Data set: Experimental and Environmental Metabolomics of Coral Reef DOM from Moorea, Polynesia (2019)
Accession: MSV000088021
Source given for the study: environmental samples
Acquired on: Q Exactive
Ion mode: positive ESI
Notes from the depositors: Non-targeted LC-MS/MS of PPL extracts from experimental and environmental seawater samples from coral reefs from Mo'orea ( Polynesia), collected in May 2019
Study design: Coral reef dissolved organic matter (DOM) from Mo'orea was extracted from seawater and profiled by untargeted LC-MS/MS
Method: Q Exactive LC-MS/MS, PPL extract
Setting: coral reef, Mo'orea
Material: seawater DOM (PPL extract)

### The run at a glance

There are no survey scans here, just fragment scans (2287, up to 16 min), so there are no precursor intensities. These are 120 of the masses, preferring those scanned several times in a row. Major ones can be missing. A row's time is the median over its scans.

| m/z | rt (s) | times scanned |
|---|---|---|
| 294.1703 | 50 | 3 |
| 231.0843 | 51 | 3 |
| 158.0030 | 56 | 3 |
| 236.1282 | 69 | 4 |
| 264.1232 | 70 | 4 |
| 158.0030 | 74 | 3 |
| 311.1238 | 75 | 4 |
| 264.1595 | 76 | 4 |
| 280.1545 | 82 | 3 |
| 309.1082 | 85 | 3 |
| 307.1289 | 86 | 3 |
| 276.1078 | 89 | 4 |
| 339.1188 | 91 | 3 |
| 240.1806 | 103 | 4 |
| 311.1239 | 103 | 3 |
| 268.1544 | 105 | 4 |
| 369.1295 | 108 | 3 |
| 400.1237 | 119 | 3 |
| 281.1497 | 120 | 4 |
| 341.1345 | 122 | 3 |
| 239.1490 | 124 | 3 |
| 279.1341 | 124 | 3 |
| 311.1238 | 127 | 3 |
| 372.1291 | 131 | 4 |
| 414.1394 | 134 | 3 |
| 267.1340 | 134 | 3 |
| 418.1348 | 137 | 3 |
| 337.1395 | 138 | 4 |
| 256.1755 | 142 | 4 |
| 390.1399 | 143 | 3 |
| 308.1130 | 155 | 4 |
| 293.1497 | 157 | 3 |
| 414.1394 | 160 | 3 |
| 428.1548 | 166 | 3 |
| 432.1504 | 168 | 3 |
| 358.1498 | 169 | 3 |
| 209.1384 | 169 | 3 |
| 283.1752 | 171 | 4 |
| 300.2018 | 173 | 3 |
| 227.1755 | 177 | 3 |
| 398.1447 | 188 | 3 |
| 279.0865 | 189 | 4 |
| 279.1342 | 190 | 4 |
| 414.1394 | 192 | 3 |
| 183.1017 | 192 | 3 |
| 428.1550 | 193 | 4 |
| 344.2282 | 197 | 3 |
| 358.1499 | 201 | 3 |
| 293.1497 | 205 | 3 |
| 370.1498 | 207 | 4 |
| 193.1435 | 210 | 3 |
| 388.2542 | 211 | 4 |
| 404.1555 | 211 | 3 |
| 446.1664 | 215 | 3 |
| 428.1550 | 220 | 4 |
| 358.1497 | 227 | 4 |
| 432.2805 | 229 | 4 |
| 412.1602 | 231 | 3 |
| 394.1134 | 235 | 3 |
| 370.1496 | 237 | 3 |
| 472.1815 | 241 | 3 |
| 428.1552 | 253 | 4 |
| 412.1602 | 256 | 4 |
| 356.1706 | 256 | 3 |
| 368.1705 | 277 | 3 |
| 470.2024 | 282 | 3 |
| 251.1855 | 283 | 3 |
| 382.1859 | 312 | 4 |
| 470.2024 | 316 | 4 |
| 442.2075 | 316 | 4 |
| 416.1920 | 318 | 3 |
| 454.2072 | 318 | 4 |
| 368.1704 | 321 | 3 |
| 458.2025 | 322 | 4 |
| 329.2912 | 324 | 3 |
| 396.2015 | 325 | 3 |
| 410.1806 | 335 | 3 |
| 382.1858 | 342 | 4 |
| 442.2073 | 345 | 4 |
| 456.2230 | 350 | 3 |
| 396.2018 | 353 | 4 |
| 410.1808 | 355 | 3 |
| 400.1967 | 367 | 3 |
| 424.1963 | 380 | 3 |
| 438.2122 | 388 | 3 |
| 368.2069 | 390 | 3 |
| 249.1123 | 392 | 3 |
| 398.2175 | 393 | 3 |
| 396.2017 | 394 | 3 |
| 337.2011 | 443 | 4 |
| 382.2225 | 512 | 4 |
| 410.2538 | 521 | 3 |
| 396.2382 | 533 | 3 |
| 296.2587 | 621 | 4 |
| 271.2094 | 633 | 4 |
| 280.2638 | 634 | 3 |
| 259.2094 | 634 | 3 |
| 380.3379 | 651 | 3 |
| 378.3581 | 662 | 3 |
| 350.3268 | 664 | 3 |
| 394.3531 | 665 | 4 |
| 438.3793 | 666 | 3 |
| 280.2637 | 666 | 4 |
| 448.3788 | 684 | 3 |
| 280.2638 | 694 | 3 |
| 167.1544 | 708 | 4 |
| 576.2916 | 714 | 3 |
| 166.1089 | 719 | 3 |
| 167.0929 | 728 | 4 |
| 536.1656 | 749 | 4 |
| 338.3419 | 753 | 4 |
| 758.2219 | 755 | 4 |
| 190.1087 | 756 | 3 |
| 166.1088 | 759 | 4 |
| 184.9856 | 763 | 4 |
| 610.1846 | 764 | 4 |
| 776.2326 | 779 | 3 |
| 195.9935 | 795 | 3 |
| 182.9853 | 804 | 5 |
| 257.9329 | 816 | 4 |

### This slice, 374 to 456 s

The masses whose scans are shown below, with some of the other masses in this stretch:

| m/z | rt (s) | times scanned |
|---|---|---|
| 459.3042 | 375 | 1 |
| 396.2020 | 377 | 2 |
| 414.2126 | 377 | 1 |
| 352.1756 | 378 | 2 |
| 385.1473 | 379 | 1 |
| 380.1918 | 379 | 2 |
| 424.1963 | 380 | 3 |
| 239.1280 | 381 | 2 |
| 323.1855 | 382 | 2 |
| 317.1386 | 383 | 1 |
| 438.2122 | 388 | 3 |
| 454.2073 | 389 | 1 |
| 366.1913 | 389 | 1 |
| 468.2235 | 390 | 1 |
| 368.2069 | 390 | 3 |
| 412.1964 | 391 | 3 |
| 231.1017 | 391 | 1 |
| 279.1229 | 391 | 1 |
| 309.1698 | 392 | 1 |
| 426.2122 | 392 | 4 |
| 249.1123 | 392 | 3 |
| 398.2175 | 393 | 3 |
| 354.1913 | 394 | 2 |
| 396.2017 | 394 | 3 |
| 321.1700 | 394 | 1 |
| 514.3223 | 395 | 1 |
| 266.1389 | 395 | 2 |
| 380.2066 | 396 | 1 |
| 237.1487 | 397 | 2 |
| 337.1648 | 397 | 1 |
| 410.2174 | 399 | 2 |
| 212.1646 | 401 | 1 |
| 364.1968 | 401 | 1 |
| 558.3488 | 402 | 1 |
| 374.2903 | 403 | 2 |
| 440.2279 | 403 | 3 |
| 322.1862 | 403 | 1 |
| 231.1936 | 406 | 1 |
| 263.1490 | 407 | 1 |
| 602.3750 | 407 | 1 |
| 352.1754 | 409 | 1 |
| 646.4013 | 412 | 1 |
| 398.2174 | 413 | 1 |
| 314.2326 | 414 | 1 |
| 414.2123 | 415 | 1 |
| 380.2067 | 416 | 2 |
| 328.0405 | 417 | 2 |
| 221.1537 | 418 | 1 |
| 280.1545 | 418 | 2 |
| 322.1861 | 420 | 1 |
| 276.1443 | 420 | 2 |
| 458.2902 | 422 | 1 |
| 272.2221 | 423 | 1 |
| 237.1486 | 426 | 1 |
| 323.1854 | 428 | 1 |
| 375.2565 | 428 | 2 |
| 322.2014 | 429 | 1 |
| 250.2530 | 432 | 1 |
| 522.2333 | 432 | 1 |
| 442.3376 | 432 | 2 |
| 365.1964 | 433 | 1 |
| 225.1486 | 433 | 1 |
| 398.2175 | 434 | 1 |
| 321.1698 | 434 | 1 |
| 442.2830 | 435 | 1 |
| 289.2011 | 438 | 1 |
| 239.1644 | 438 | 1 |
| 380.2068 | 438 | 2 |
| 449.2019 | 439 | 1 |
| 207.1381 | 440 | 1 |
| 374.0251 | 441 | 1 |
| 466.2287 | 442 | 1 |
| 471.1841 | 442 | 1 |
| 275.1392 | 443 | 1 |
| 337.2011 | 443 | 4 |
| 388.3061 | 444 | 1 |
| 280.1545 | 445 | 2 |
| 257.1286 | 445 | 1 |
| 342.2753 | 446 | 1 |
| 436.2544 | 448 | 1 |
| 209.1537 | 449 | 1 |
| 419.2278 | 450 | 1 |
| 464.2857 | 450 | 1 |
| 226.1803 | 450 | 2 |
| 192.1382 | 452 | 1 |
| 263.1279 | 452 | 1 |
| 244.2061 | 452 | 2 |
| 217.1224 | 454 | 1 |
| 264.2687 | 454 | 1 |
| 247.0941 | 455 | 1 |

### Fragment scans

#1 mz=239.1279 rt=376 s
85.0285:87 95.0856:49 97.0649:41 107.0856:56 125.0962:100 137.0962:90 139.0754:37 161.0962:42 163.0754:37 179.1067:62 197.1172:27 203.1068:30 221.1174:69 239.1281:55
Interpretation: Ion C13H19O4+, likely [M+H]+ of C13H18O4; structure open. Estimated probability 0.96.
Fragment ions: 85.0285 = C4H5O2+; 95.0856 = C7H11+; 97.0649 = C6H9O+; 107.0856 = C8H11+; 125.0962 = C8H13O+; 137.0962 = C9H13O+; 139.0754 = C8H11O2+; 161.0962 = C11H13O+ (loss of C2H6O3); 163.0754 = C10H11O2+ (loss of C3H8O2); 179.1067 = C11H15O2+ (loss of C2H4O2); 197.1172 = C11H17O3+ (loss of C2H2O); 203.1068 = C13H15O2+ (loss of 2 H2O); 221.1174 = C13H17O3+ (loss of H2O); 239.1281 = C13H19O4+ precursor

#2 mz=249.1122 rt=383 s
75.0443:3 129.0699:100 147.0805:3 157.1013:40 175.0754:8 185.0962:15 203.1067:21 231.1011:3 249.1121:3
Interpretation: Ion C14H17O4+, likely [M+H]+ of C14H16O4; structure open. Estimated probability 0.74.
Fragment ions: 129.0699 = C10H9+; 157.1013 = C12H13+ (loss of C2H4O4); 175.0754 = C11H11O2+ (loss of C3H6O2); 185.0962 = C13H13O+ (loss of CH2O2 + H2O); 203.1067 = C13H15O2+ (loss of CH2O2); 249.1121 = C14H17O4+ precursor

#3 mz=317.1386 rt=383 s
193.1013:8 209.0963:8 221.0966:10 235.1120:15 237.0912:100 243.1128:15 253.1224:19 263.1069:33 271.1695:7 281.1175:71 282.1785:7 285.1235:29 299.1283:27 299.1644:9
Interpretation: Composition C18H21O5+; not identified further. Estimated probability 1.00.
Fragment ions: 193.1013 = C15H13+; 209.0963 = C15H13O+; 221.0966 = C16H13O+; 235.1120 = C17H15O+; 237.0912 = C16H13O2+; 253.1224 = C17H17O2+ (loss of CH2O2 + H2O); 263.1069 = C18H15O2+ (loss of 3 H2O); 281.1175 = C18H17O3+ (loss of 2 H2O); 299.1283 = C18H19O4+ (loss of H2O)

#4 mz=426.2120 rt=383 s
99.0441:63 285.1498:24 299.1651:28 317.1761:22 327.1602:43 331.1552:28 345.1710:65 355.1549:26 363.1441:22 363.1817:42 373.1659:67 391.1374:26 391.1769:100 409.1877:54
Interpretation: Ion C21H32NO8+, likely [M+NH4]+ of C21H28O8; structure open. Estimated probability 0.98.
Fragment ions: 99.0441 = C5H7O2+; 285.1498 = C18H21O3+; 299.1651 = C19H23O3+; 317.1761 = C19H25O4+; 327.1602 = C20H23O4+; 331.1552 = C19H23O5+; 345.1710 = C20H25O5+; 355.1549 = C21H23O5+; 363.1441 = C19H23O7+; 363.1817 = C20H27O6+ (loss of CH5NO2); 373.1659 = C21H25O6+ (loss of 2 H2O + NH3); 391.1769 = C21H27O7+ (loss of H2O + NH3)

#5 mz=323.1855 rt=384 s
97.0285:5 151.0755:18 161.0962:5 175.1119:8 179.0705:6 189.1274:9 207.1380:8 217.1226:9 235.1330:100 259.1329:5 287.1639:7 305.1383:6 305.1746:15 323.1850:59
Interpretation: Composition C18H27O5+; not identified further. Estimated probability 1.00.
Fragment ions: 97.0285 = C5H5O2+; 151.0755 = C9H11O2+; 161.0962 = C11H13O+; 175.1119 = C12H15O+; 179.0705 = C10H11O3+; 189.1274 = C13H17O+; 207.1380 = C13H19O2+; 217.1226 = C14H17O2+; 235.1330 = C14H19O3+ (loss of C4H8O2); 259.1329 = C16H19O3+; 287.1639 = C18H23O3+ (loss of 2 H2O); 305.1746 = C18H25O4+ (loss of H2O); 323.1850 = C18H27O5+ precursor

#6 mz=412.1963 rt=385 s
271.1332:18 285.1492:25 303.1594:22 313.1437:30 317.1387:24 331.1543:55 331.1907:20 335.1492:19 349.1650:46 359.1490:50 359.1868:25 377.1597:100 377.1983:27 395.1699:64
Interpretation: Ion C20H30NO8+, likely [M+NH4]+ of C20H26O8; structure open. Estimated probability 0.97.
Fragment ions: 271.1332 = C17H19O3+; 285.1492 = C18H21O3+; 303.1594 = C18H23O4+; 313.1437 = C19H21O4+; 317.1387 = C18H21O5+; 331.1543 = C19H23O5+; 335.1492 = C18H23O6+ (loss of C2H7NO2); 349.1650 = C19H25O6+ (loss of CH5NO2); 359.1490 = C20H23O6+ (loss of 2 H2O + NH3); 377.1597 = C20H25O7+ (loss of H2O + NH3); 395.1699 = C20H27O8+ (loss of NH3)

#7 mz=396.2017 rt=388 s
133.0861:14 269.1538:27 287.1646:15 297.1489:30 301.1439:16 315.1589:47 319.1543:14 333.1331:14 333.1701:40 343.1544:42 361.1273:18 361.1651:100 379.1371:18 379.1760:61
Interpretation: Ion C20H30NO7+, likely [M+NH4]+ of C20H26O7; structure open. Estimated probability 0.98.
Fragment ions: 133.0861 = C6H13O3+; 269.1538 = C18H21O2+; 287.1646 = C18H23O3+; 297.1489 = C19H21O3+; 301.1439 = C18H21O4+; 315.1589 = C19H23O4+; 319.1543 = C18H23O5+ (loss of C2H7NO2); 333.1331 = C18H21O6+; 333.1701 = C19H25O5+ (loss of CH5NO2); 343.1544 = C20H23O5+ (loss of 2 H2O + NH3); 361.1651 = C20H25O6+ (loss of H2O + NH3); 379.1760 = C20H27O7+ (loss of NH3)

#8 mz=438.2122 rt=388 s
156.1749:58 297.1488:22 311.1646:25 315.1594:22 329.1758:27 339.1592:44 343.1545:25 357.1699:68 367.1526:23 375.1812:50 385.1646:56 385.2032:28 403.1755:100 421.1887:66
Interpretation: Composition C22H32NO8+; not identified further. Estimated probability 0.98.
Fragment ions: 156.1749 = C10H22N+; 297.1488 = C19H21O3+; 311.1646 = C20H23O3+; 315.1594 = C19H23O4+; 329.1758 = C20H25O4+; 339.1592 = C21H23O4+; 343.1545 = C20H23O5+; 357.1699 = C21H25O5+; 375.1812 = C21H27O6+ (loss of CH5NO2); 385.1646 = C22H25O6+ (loss of 2 H2O + NH3); 403.1755 = C22H27O7+ (loss of H2O + NH3)

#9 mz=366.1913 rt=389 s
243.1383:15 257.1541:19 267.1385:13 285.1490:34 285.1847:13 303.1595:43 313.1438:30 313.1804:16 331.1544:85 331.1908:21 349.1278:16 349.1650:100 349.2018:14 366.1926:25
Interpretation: Ion C19H28NO6+, likely [M+NH4]+ of C19H24O6; structure open. Estimated probability 0.99.
Fragment ions: 243.1383 = C16H19O2+; 257.1541 = C17H21O2+; 267.1385 = C18H19O2+; 285.1490 = C18H21O3+; 303.1595 = C18H23O4+ (loss of CH5NO2); 313.1438 = C19H21O4+ (loss of 2 H2O + NH3); 331.1544 = C19H23O5+ (loss of H2O + NH3); 349.1650 = C19H25O6+ (loss of NH3); 366.1926 = C19H28NO6+ precursor

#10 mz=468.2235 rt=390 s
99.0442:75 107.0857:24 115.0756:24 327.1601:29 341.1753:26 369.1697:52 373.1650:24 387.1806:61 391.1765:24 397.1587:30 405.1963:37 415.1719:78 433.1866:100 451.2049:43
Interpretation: Ion C23H34NO9+, likely [M+NH4]+ of C23H30O9; structure open. Estimated probability 0.92.
Fragment ions: 99.0442 = C5H7O2+; 107.0857 = C8H11+; 115.0756 = C6H11O2+; 327.1601 = C20H23O4+; 341.1753 = C21H25O4+; 369.1697 = C22H25O5+; 373.1650 = C21H25O6+; 387.1806 = C22H27O6+; 391.1765 = C21H27O7+ (loss of C2H7NO2); 433.1866 = C23H29O8+ (loss of H2O + NH3)

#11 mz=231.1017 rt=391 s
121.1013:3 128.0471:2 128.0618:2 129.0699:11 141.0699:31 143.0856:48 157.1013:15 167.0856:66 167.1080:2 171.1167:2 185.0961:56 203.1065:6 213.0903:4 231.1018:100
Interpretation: Elutes with scan 2, and together they fit one molecule, C14H16O4, as [M+H]+ there and [M+H-H2O]+ here. So this ion is probably C14H15O3+.
Fragment ions: 129.0699 = C10H9+; 141.0699 = C11H9+ (loss of C3H6O3); 143.0856 = C11H11+ (loss of C3H4O3); 157.1013 = C12H13+ (loss of C2H2O3); 167.0856 = C13H11+ (loss of CH2O2 + H2O); 185.0961 = C13H13O+ (loss of CH2O2); 203.1065 = C13H15O2+ (loss of CO); 213.0903 = C14H13O2+ (loss of H2O); 231.1018 = C14H15O3+ precursor

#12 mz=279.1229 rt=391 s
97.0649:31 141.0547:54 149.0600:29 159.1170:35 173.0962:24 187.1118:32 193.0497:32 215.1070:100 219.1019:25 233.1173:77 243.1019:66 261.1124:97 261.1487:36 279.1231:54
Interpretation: Composition C15H19O5+; not identified further. Estimated probability 1.00.
Fragment ions: 97.0649 = C6H9O+; 141.0547 = C7H9O3+; 149.0600 = C9H9O2+; 159.1170 = C12H15+; 173.0962 = C12H13O+; 187.1118 = C13H15O+ (loss of C2H4O4); 193.0497 = C10H9O4+ (loss of C5H10O); 215.1070 = C14H15O2+ (loss of CH2O2 + H2O); 219.1019 = C13H15O3+ (loss of C2H4O2); 233.1173 = C14H17O3+ (loss of CH2O2); 243.1019 = C15H15O3+ (loss of 2 H2O); 261.1124 = C15H17O4+ (loss of H2O); 279.1231 = C15H19O5+ precursor

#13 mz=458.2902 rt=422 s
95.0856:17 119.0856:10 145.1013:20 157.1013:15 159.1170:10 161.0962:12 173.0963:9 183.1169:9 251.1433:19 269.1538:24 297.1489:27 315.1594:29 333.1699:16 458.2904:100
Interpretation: Composition C27H40NO5+; not identified further. Estimated probability 0.97.
Fragment ions: 95.0856 = C7H11+; 119.0856 = C9H11+; 145.1013 = C11H13+; 157.1013 = C12H13+; 159.1170 = C12H15+; 161.0962 = C11H13O+; 173.0963 = C12H13O+; 183.1169 = C14H15+; 251.1433 = C18H19O+; 269.1538 = C18H21O2+; 297.1489 = C19H21O3+; 315.1594 = C19H23O4+; 333.1699 = C19H25O5+; 458.2904 = C27H40NO5+ precursor

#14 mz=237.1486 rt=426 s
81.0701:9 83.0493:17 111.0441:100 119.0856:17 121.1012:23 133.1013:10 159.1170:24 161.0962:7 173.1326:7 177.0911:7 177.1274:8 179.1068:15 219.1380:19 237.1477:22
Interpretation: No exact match. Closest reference: 7-methylidene-10-oxo-4-propan-2-ylundec-5-enoic acid, C=C(C=CC(CCC(=O)O)C(C)C)CCC(C)=O ([M+H]+ 253.1798), shifted by -16.0313 (-CH4). Formula C14H20O3, [M+H]+. The link is tentative.
Fragment ions: 81.0701 = C6H9+; 111.0441 = C6H7O2+; 119.0856 = C9H11+; 121.1012 = C9H13+; 133.1013 = C10H13+; 159.1170 = C12H15+ (loss of C2H6O3); 161.0962 = C11H13O+ (loss of C3H8O2); 173.1326 = C13H17+ (loss of CH2O2 + H2O); 177.1274 = C12H17O+ (loss of C2H4O2); 179.1068 = C11H15O2+ (loss of C3H6O); 219.1380 = C14H19O2+ (loss of H2O); 237.1477 = C14H21O3+ precursor

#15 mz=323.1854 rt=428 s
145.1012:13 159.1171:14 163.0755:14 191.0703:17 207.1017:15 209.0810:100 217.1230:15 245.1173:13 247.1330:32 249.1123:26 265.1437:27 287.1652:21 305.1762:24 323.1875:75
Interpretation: Composition C18H27O5+; not identified further. Estimated probability 1.00.
Fragment ions: 145.1012 = C11H13+; 159.1171 = C12H15+; 163.0755 = C10H11O2+; 191.0703 = C11H11O3+; 207.1017 = C12H15O3+; 209.0810 = C11H13O4+; 217.1230 = C14H17O2+; 245.1173 = C15H17O3+; 247.1330 = C15H19O3+ (loss of C3H8O2); 249.1123 = C14H17O4+ (loss of C4H10O); 265.1437 = C15H21O4+ (loss of C3H6O); 287.1652 = C18H23O3+ (loss of 2 H2O); 305.1762 = C18H25O4+ (loss of H2O); 323.1875 = C18H27O5+ precursor

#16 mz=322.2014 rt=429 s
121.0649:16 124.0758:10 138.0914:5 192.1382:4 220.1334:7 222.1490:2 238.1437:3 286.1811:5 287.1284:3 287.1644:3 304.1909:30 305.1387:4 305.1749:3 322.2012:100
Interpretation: Composition C18H28NO4+; not identified further. Estimated probability 1.00.
Fragment ions: 121.0649 = C8H9O+; 124.0758 = C7H10NO+; 138.0914 = C8H12NO+; 192.1382 = C12H18NO+; 220.1334 = C13H18NO2+; 222.1490 = C13H20NO2+; 238.1437 = C13H20NO3+ (loss of C5H8O); 286.1811 = C18H24NO2+ (loss of 2 H2O); 287.1644 = C18H23O3+ (loss of H2O + NH3); 304.1909 = C18H26NO3+ (loss of H2O); 305.1749 = C18H25O4+ (loss of NH3); 322.2012 = C18H28NO4+ precursor

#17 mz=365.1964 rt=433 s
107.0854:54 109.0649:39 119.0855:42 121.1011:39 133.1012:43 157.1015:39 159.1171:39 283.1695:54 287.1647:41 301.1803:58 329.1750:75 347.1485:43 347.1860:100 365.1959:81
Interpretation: Ion C20H29O6+, likely [M+H]+ of C20H28O6; structure open. Estimated probability 0.92.
Fragment ions: 107.0854 = C8H11+; 109.0649 = C7H9O+; 119.0855 = C9H11+; 121.1011 = C9H13+; 133.1012 = C10H13+; 157.1015 = C12H13+; 159.1171 = C12H15+; 283.1695 = C19H23O2+; 287.1647 = C18H23O3+ (loss of C2H6O3); 301.1803 = C19H25O3+ (loss of CH2O2 + H2O); 329.1750 = C20H25O4+ (loss of 2 H2O); 347.1860 = C20H27O5+ (loss of H2O); 365.1959 = C20H29O6+ precursor

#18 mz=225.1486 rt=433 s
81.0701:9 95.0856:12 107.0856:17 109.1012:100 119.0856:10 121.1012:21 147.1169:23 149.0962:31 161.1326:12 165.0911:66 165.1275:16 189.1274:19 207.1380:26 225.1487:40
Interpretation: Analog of 7-methylidene-10-oxo-4-propan-2-ylundec-5-enoic acid (C=C(C=CC(CCC(=O)O)C(C)C)CCC(C)=O); mass difference -28.0313, -C2H4. That gives C13H20O3 ([M+H]+). The formula is firmer than the structure.
Fragment ions: 81.0701 = C6H9+; 95.0856 = C7H11+; 107.0856 = C8H11+; 109.1012 = C8H13+; 119.0856 = C9H11+; 121.1012 = C9H13+; 147.1169 = C11H15+ (loss of C2H6O3); 149.0962 = C10H13O+ (loss of C3H8O2); 161.1326 = C12H17+ (loss of CH2O2 + H2O); 165.0911 = C10H13O2+ (loss of C3H8O); 165.1275 = C11H17O+ (loss of C2H4O2); 189.1274 = C13H17O+ (loss of 2 H2O); 207.1380 = C13H19O2+ (loss of H2O); 225.1487 = C13H21O3+ precursor

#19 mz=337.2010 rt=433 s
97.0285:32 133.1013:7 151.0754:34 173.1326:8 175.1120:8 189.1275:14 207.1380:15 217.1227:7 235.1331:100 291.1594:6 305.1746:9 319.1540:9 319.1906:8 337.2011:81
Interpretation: Composition C19H29O5+; not identified further. Estimated probability 1.00.
Fragment ions: 97.0285 = C5H5O2+; 133.1013 = C10H13+; 151.0754 = C9H11O2+; 173.1326 = C13H17+; 175.1120 = C12H15O+; 189.1275 = C13H17O+; 207.1380 = C13H19O2+; 217.1227 = C14H17O2+; 235.1331 = C14H19O3+; 291.1594 = C17H23O4+ (loss of C2H6O); 305.1746 = C18H25O4+ (loss of CH4O); 319.1906 = C19H27O4+ (loss of H2O); 337.2011 = C19H29O5+ precursor

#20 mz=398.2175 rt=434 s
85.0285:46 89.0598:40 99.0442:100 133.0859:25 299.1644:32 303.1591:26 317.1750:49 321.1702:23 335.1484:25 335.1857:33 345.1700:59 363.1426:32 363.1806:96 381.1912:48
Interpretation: Ion C20H32NO7+, likely [M+NH4]+ of C20H28O7; structure open. Estimated probability 0.95.
Fragment ions: 85.0285 = C4H5O2+; 89.0598 = C4H9O2+; 99.0442 = C5H7O2+; 133.0859 = C6H13O3+; 299.1644 = C19H23O3+; 303.1591 = C18H23O4+; 317.1750 = C19H25O4+; 321.1702 = C18H25O5+ (loss of C2H7NO2); 335.1484 = C18H23O6+; 335.1857 = C19H27O5+ (loss of CH5NO2); 345.1700 = C20H25O5+ (loss of 2 H2O + NH3); 363.1806 = C20H27O6+ (loss of H2O + NH3); 381.1912 = C20H29O7+ (loss of NH3)

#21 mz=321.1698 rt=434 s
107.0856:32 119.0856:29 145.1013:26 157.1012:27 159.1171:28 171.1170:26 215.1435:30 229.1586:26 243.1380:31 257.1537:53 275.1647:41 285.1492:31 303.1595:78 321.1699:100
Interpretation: Composition C18H25O5+; not identified further. Estimated probability 1.00.
Fragment ions: 107.0856 = C8H11+; 119.0856 = C9H11+; 145.1013 = C11H13+; 157.1012 = C12H13+; 159.1171 = C12H15+; 171.1170 = C13H15+; 215.1435 = C15H19O+; 229.1586 = C16H21O+ (loss of C2H4O4); 243.1380 = C16H19O2+ (loss of C2H6O3); 257.1537 = C17H21O2+ (loss of CH2O2 + H2O); 275.1647 = C17H23O3+ (loss of CH2O2); 285.1492 = C18H21O3+ (loss of 2 H2O); 303.1595 = C18H23O4+ (loss of H2O); 321.1699 = C18H25O5+ precursor

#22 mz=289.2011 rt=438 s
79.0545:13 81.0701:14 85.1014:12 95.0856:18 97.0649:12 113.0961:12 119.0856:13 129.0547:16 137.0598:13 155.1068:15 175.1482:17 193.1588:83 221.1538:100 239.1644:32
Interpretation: Ion C15H29O5+, likely [M+H]+ of C15H28O5; structure open. Estimated probability 1.00.
Fragment ions: 79.0545 = C6H7+; 81.0701 = C6H9+; 85.1014 = C6H13+; 95.0856 = C7H11+; 97.0649 = C6H9O+; 113.0961 = C7H13O+; 119.0856 = C9H11+; 129.0547 = C6H9O3+; 137.0598 = C8H9O2+; 155.1068 = C9H15O2+; 175.1482 = C13H19+; 193.1588 = C13H21O+; 221.1538 = C14H21O2+; 239.1644 = C14H23O3+

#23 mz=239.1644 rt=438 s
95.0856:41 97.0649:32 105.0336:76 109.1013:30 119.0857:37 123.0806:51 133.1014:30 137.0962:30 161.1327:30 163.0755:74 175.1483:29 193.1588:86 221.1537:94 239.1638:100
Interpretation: Composition C14H23O3+; not identified further. Estimated probability 1.00.
Fragment ions: 95.0856 = C7H11+; 97.0649 = C6H9O+; 105.0336 = C7H5O+; 109.1013 = C8H13+; 119.0857 = C9H11+; 123.0806 = C8H11O+; 133.1014 = C10H13+; 137.0962 = C9H13O+; 161.1327 = C12H17+ (loss of C2H6O3); 175.1483 = C13H19+ (loss of CH2O2 + H2O); 193.1588 = C13H21O+ (loss of CH2O2); 221.1537 = C14H21O2+ (loss of H2O); 239.1638 = C14H23O3+ precursor

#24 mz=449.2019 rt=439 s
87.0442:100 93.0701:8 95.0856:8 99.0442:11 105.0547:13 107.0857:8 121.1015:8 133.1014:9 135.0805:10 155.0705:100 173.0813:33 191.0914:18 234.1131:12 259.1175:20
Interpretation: Composition C20H33O11+; not identified further. Estimated probability 1.00. Likely class: Carboxylic acids and derivatives.
Fragment ions: 87.0442 = C4H7O2+; 93.0701 = C7H9+; 95.0856 = C7H11+; 99.0442 = C5H7O2+; 105.0547 = C4H9O3+; 107.0857 = C8H11+; 121.1015 = C9H13+; 133.1014 = C10H13+; 135.0805 = C9H11O+; 155.0705 = C8H11O3+; 173.0813 = C8H13O4+; 191.0914 = C8H15O5+; 259.1175 = C12H19O6+

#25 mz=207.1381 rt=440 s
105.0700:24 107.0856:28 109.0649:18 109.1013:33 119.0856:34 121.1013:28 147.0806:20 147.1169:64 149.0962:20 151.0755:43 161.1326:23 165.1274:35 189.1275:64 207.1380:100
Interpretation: Composition C13H19O2+; not identified further. Possibly formed in the source. Estimated probability 1.00.
Fragment ions: 105.0700 = C8H9+; 107.0856 = C8H11+; 109.0649 = C7H9O+ (loss of C6H10O); 109.1013 = C8H13+ (loss of C5H6O2); 119.0856 = C9H11+ (loss of C4H8O2); 121.1013 = C9H13+ (loss of C4H6O2); 147.0806 = C10H11O+ (loss of C3H8O); 147.1169 = C11H15+ (loss of C2H4O2); 149.0962 = C10H13O+ (loss of C3H6O); 151.0755 = C9H11O2+ (loss of C4H8); 161.1326 = C12H17+ (loss of CH2O2); 165.1274 = C11H17O+ (loss of C2H2O); 189.1275 = C13H17O+ (loss of H2O); 207.1380 = C13H19O2+ precursor

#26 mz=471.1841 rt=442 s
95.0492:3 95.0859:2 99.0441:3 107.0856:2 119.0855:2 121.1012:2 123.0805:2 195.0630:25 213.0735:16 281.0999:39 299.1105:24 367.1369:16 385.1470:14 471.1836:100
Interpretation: Likely CC(O)CC(=O)OC(C)CC(=O)OC(C)CC(=O)OC(C)CC(=O)OC(C)CC(=O)O (C20H32O11, [M+Na]+). Estimated probability 0.76. Likely class: Carboxylic acids and derivatives.
Fragment ions: 95.0492 = C6H7O+; 95.0859 = C7H11+; 99.0441 = C5H7O2+; 107.0856 = C8H11+; 119.0855 = C9H11+; 121.1012 = C9H13+; 123.0805 = C8H11O+; 195.0630 = C8H12NaO4+; 213.0735 = C8H14NaO5+; 281.0999 = C12H18NaO6+; 299.1105 = C12H20NaO7+; 367.1369 = C16H24NaO8+; 385.1470 = C16H26NaO9+ (loss of C4H6O2); 471.1836 = C20H32NaO11+ precursor
Ranked candidates for C20H32O11 [M+Na]+: 0.76 CC(O)CC(=O)OC(C)CC(=O)OC(C)CC(=O)OC(C)CC(=O)OC(C)CC(=O)O; 0.24 not listed

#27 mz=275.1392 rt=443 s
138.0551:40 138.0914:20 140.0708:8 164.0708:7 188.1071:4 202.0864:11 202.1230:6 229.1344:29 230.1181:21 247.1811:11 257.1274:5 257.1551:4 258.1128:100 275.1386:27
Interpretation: Ion C15H19N2O3+, likely [M+H]+ of C15H18N2O3; structure open. Estimated probability 0.83.
Fragment ions: 138.0551 = C7H8NO2+; 138.0914 = C8H12NO+; 140.0708 = C7H10NO2+; 164.0708 = C9H10NO2+; 202.0864 = C12H12NO2+ (loss of C3H7NO); 202.1230 = C13H16NO+ (loss of C2H3NO2); 229.1344 = C14H17N2O+ (loss of CH2O2); 230.1181 = C14H16NO2+ (loss of CH3NO); 258.1128 = C15H16NO3+ (loss of NH3); 275.1386 = C15H19N2O3+ precursor

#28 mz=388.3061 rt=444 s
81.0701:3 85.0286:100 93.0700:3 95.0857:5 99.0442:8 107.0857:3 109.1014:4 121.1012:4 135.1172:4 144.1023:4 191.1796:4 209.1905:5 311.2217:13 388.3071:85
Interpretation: Level 3: CAR 14:0;O | C21H41NO5 | [M+H]+. The places of the oxygens and of any double bond are not determined.
Fragment ions: 85.0286 = C4H5O2+; 95.0857 = C7H11+; 99.0442 = C5H7O2+; 191.1796 = C14H23+; 209.1905 = C14H25O+; 311.2217 = C18H31O4+; 388.3071 = C21H42NO5+ precursor

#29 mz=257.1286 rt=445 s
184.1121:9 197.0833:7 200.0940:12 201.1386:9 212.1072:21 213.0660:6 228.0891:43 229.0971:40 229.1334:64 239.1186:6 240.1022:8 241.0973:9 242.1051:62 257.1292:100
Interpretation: Composition C15H17N2O2+; not identified further. Estimated probability 1.00.
Fragment ions: 184.1121 = C13H14N+ (loss of C2H3NO2); 197.0833 = C13H11NO+•; 200.0940 = C12H12N2O+•; 201.1386 = C13H17N2+ (loss of C2O2); 212.1072 = C14H14NO+ (loss of CH3NO); 213.0660 = C12H9N2O2+ (loss of C3H8); 228.0891 = C13H12N2O2+•; 229.0971 = C13H13N2O2+ (loss of C2H4); 229.1334 = C14H17N2O+ (loss of CO); 239.1186 = C15H15N2O+ (loss of H2O); 240.1022 = C15H14NO2+ (loss of NH3); 241.0973 = C14H13N2O2+ (loss of CH4); 242.1051 = C14H14N2O2+•; 257.1292 = C15H17N2O2+ precursor

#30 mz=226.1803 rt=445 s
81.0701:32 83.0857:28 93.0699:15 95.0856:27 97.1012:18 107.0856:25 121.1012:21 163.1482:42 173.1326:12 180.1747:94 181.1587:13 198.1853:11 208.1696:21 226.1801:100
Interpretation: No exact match. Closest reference: Brassylic acid, O=C(O)CCCCCCCCCCCC(=O)O ([M+H-H2O]+ 227.1642), shifted by -0.9840 (+HN -O). That gives C13H24NO2+. Probably O replaced by NH (such as acid to amide); the site is not known. The scaffold is a hypothesis.
Fragment ions: 81.0701 = C6H9+; 83.0857 = C6H11+; 93.0699 = C7H9+; 95.0856 = C7H11+; 97.1012 = C7H13+; 107.0856 = C8H11+; 121.1012 = C9H13+; 163.1482 = C12H19+ (loss of CH5NO2); 173.1326 = C13H17+ (loss of 2 H2O + NH3); 180.1747 = C12H22N+ (loss of CH2O2); 181.1587 = C12H21O+ (loss of CH3NO); 208.1696 = C13H22NO+ (loss of H2O); 226.1801 = C13H24NO2+ precursor

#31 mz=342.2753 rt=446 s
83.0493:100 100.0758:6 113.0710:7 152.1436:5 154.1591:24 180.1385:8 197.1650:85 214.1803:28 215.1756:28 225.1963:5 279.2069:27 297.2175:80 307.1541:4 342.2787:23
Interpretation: Best ion formula, uncertain: C18H36N3O3+. Estimated probability 0.65.
Fragment ions: 83.0493 = C5H7O+; 100.0758 = C5H10NO+; 113.0710 = C5H9N2O+; 152.1436 = C10H18N+; 154.1591 = C10H20N+; 180.1385 = C11H18NO+; 197.1650 = C11H21N2O+; 214.1803 = C12H24NO2+; 215.1756 = C11H23N2O2+; 225.1963 = C13H25N2O+; 279.2069 = C16H27N2O2+; 297.2175 = C16H29N2O3+ (loss of C2H7N); 342.2787 = C18H36N3O3+ precursor

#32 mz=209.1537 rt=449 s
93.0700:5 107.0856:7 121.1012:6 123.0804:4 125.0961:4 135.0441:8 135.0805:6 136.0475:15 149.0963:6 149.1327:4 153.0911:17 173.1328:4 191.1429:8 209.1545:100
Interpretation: Composition C13H21O2+; not identified further. Estimated probability 1.00.
Fragment ions: 93.0700 = C7H9+; 107.0856 = C8H11+; 121.1012 = C9H13+ (loss of C4H8O2); 123.0804 = C8H11O+ (loss of C5H10O); 125.0961 = C8H13O+ (loss of C5H8O); 135.0805 = C9H11O+ (loss of C4H10O); 149.0963 = C10H13O+ (loss of C3H8O); 149.1327 = C11H17+ (loss of C2H4O2); 153.0911 = C9H13O2+ (loss of C4H8); 173.1328 = C13H17+ (loss of 2 H2O); 191.1429 = C13H19O+ (loss of H2O); 209.1545 = C13H21O2+ precursor

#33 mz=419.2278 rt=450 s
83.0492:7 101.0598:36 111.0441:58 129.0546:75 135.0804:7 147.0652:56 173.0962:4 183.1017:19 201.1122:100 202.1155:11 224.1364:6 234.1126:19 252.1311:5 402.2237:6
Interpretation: Level 3: C20H34O9 | [M+H]+ | (AA-BD)2 linear or isomer | O=C(O)CCCCC(=O)OCCCCOC(=O)CCCCC(=O)OCCCCO.
Fragment ions: 83.0492 = C5H7O+; 101.0598 = C5H9O2+; 111.0441 = C6H7O2+; 129.0546 = C6H9O3+; 147.0652 = C6H11O4+; 183.1017 = C10H15O3+; 201.1122 = C10H17O4+

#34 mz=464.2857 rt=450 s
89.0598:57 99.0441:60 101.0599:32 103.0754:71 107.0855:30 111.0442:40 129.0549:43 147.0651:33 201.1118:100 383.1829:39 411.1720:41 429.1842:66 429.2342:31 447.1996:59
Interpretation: Composition C22H42NO9+; not identified further. Estimated probability 0.97.
Fragment ions: 89.0598 = C4H9O2+; 99.0441 = C5H7O2+; 101.0599 = C5H9O2+; 103.0754 = C5H11O2+; 107.0855 = C8H11+; 111.0442 = C6H7O2+; 129.0549 = C6H9O3+; 147.0651 = C6H11O4+; 201.1118 = C10H17O4+

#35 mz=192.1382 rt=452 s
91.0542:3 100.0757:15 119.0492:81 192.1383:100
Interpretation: [M+H]+ of C12H17NO: DEET, CCN(CC)C(=O)c1cccc(C)c1. Estimated probability 0.94. Likely class: Benzene and substituted derivatives.
Fragment ions: 100.0757 = C5H10NO+ from *C(=O)N(CC)CC; 119.0492 = C8H7O+ from *C(=O)c1cccc(C)c1; 192.1383 = C12H18NO+ precursor
Ranked candidates for C12H17NO [M+H]+: 0.94 DEET, CCN(CC)C(=O)c1cccc(C)c1; 0.06 not listed

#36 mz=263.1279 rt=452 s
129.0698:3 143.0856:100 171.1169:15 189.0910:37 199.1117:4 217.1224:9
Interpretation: Composition C15H19O4+; not identified further. Estimated probability 1.00.
Fragment ions: 143.0856 = C11H11+; 171.1169 = C13H15+ (loss of C2H4O4); 189.0910 = C12H13O2+ (loss of C3H6O2); 199.1117 = C14H15O+ (loss of CH2O2 + H2O); 217.1224 = C14H17O2+ (loss of CH2O2)

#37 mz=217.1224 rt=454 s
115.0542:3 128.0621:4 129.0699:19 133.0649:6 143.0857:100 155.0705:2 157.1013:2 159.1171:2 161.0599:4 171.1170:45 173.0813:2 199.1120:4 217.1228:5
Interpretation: Composition C14H17O2+; not identified further. Estimated probability 1.00.
Fragment ions: 129.0699 = C10H9+ (loss of C4H8O2); 133.0649 = C9H9O+ (loss of C5H8O); 143.0857 = C11H11+ (loss of C3H6O2); 171.1170 = C13H15+ (loss of CH2O2); 217.1228 = C14H17O2+ precursor

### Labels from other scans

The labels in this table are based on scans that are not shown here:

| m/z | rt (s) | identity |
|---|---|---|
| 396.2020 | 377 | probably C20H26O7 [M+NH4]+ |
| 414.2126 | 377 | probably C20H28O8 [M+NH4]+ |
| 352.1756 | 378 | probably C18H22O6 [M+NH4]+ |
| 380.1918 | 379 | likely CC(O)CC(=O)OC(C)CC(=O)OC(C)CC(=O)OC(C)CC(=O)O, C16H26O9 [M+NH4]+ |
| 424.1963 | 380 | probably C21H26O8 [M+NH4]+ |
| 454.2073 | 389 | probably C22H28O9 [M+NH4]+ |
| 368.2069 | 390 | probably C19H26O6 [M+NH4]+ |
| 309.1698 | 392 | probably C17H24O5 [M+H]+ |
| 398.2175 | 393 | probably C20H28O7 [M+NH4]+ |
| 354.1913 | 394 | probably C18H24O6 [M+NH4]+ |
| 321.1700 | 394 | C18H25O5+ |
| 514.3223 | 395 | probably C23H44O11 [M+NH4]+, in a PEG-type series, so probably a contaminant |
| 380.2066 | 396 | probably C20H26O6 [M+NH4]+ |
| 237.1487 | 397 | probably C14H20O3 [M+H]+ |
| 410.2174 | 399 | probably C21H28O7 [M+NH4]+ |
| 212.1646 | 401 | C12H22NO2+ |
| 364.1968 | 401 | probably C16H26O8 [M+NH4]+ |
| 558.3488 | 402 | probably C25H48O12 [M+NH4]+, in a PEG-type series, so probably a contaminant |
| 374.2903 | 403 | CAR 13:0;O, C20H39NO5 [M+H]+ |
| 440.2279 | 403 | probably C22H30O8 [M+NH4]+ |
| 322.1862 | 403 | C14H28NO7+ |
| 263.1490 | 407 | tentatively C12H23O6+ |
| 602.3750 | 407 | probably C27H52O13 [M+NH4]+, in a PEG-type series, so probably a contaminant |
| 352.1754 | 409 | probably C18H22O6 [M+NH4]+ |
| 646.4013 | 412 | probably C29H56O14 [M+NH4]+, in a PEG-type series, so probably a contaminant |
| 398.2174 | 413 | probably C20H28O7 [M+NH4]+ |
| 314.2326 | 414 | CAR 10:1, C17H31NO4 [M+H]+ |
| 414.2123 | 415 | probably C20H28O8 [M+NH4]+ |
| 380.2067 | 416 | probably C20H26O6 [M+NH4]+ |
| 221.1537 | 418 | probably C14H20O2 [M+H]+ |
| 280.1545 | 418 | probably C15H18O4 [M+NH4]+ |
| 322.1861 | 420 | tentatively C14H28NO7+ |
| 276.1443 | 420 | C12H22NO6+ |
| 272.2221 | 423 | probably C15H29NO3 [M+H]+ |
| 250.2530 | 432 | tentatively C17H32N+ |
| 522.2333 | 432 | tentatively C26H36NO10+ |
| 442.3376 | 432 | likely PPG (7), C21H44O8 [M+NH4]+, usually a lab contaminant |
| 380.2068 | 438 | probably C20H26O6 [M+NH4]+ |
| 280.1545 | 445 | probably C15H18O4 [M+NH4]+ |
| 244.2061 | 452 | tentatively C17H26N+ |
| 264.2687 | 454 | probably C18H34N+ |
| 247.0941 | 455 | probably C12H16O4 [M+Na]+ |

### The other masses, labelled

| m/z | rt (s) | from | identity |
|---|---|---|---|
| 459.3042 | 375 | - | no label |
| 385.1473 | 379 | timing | probably [M+Na]+ of the molecule that gives 380.1918 (C16H26O9) |
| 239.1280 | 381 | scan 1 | probably C13H18O4 [M+H]+ |
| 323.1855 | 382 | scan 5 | C18H27O5+ |
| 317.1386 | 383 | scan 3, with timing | probably [M+H-H2O]+ of the molecule that gives 352.1756 (C18H22O6) |
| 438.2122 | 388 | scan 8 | C22H32NO8+ |
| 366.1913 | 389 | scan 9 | probably C19H24O6 [M+NH4]+ |
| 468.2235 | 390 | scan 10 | probably C23H30O9 [M+NH4]+ |
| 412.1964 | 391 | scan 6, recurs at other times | probably C20H26O8 [M+NH4]+ (perhaps background, or a peak's tail) |
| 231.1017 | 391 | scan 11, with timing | probably [M+H-H2O]+ of the molecule that gives 249.1123 (C14H16O4) |
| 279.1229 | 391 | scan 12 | C15H19O5+ |
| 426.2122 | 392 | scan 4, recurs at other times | probably C21H28O8 [M+NH4]+ (perhaps background, or a peak's tail) |
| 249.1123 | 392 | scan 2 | probably C14H16O4 [M+H]+ |
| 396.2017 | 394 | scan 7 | probably C20H26O7 [M+NH4]+ |
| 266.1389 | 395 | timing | probably [M+NH4]+ of the molecule that gives 249.1123 (C14H16O4) |
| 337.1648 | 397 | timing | probably [M+H]+ of the molecule that gives 354.1913 (C18H24O6) |
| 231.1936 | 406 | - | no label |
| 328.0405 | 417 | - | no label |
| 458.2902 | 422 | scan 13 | C27H40NO5+ |
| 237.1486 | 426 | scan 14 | probably C14H20O3 [M+H]+ |
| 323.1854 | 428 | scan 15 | C18H27O5+ |
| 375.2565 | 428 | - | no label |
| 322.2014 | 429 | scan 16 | C18H28NO4+ |
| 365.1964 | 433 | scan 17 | probably C20H28O6 [M+H]+ |
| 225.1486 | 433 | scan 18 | probably C13H20O3 [M+H]+ |
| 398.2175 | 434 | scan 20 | probably C20H28O7 [M+NH4]+ |
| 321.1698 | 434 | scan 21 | C18H25O5+ |
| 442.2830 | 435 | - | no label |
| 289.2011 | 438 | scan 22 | probably C15H28O5 [M+H]+ |
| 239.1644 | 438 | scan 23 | C14H23O3+ |
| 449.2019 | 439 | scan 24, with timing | probably [M+H]+ of the molecule that gives 471.1841 (C20H32O11) |
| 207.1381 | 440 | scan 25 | C13H19O2+ |
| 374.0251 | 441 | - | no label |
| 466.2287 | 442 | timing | probably [M+NH4]+ of the molecule that gives 471.1841 (C20H32O11) |
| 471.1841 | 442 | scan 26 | likely CC(O)CC(=O)OC(C)CC(=O)OC(C)CC(=O)OC(C)CC(=O)OC(C)CC(=O)O, C20H32O11 [M+Na]+ |
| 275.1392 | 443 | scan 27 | probably C15H18N2O3 [M+H]+ |
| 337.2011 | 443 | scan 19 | C19H29O5+ |
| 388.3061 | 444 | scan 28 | CAR 14:0;O, C21H41NO5 [M+H]+ |
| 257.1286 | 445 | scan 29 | C15H17N2O2+ |
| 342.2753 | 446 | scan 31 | tentatively C18H36N3O3+ |
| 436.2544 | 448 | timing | probably [M+NH4]+ of the molecule that gives 419.2278 (tentatively (AA-BD)2 linear or an isomer), usually a lab contaminant |
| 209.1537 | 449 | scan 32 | C13H21O2+ |
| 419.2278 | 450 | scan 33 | tentatively (AA-BD)2 linear or an isomer, C20H34O9 [M+H]+, usually a lab contaminant |
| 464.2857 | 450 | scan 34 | C22H42NO9+ |
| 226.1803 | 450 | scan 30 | C13H24NO2+ |
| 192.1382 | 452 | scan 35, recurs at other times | DEET, C12H17NO [M+H]+ (perhaps background, or a peak's tail) |
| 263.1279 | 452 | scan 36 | C15H19O4+ |
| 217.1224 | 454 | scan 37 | C14H17O2+ |

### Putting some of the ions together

- At 378 s, 2 masses probably come from one molecule, C18H22O6: 352.1756 [M+NH4]+ and 317.1386 [M+H-H2O]+.
- At 379 s, 2 masses probably come from one molecule, likely CC(O)CC(=O)OC(C)CC(=O)OC(C)CC(=O)OC(C)CC(=O)O (C16H26O9): 380.1918 [M+NH4]+ and 385.1473 [M+Na]+.
- At 392 s, 3 masses probably come from one molecule, C14H16O4: 249.1123 [M+H]+, 266.1389 [M+NH4]+ and 231.1017 [M+H-H2O]+.
- At 394 s, 2 masses probably come from one molecule, C18H24O6: 354.1913 [M+NH4]+ and 337.1648 [M+H]+.
- At 442 s, 3 masses probably come from one molecule, likely CC(O)CC(=O)OC(C)CC(=O)OC(C)CC(=O)OC(C)CC(=O)OC(C)CC(=O)O (C20H32O11): 471.1841 [M+Na]+, 449.2019 [M+H]+ and 466.2287 [M+NH4]+.
- At 450 s, 2 masses probably come from one molecule, tentatively (AA-BD)2 linear or an isomer (C20H34O9), usually a lab contaminant: 419.2278 [M+H]+ and 436.2544 [M+NH4]+.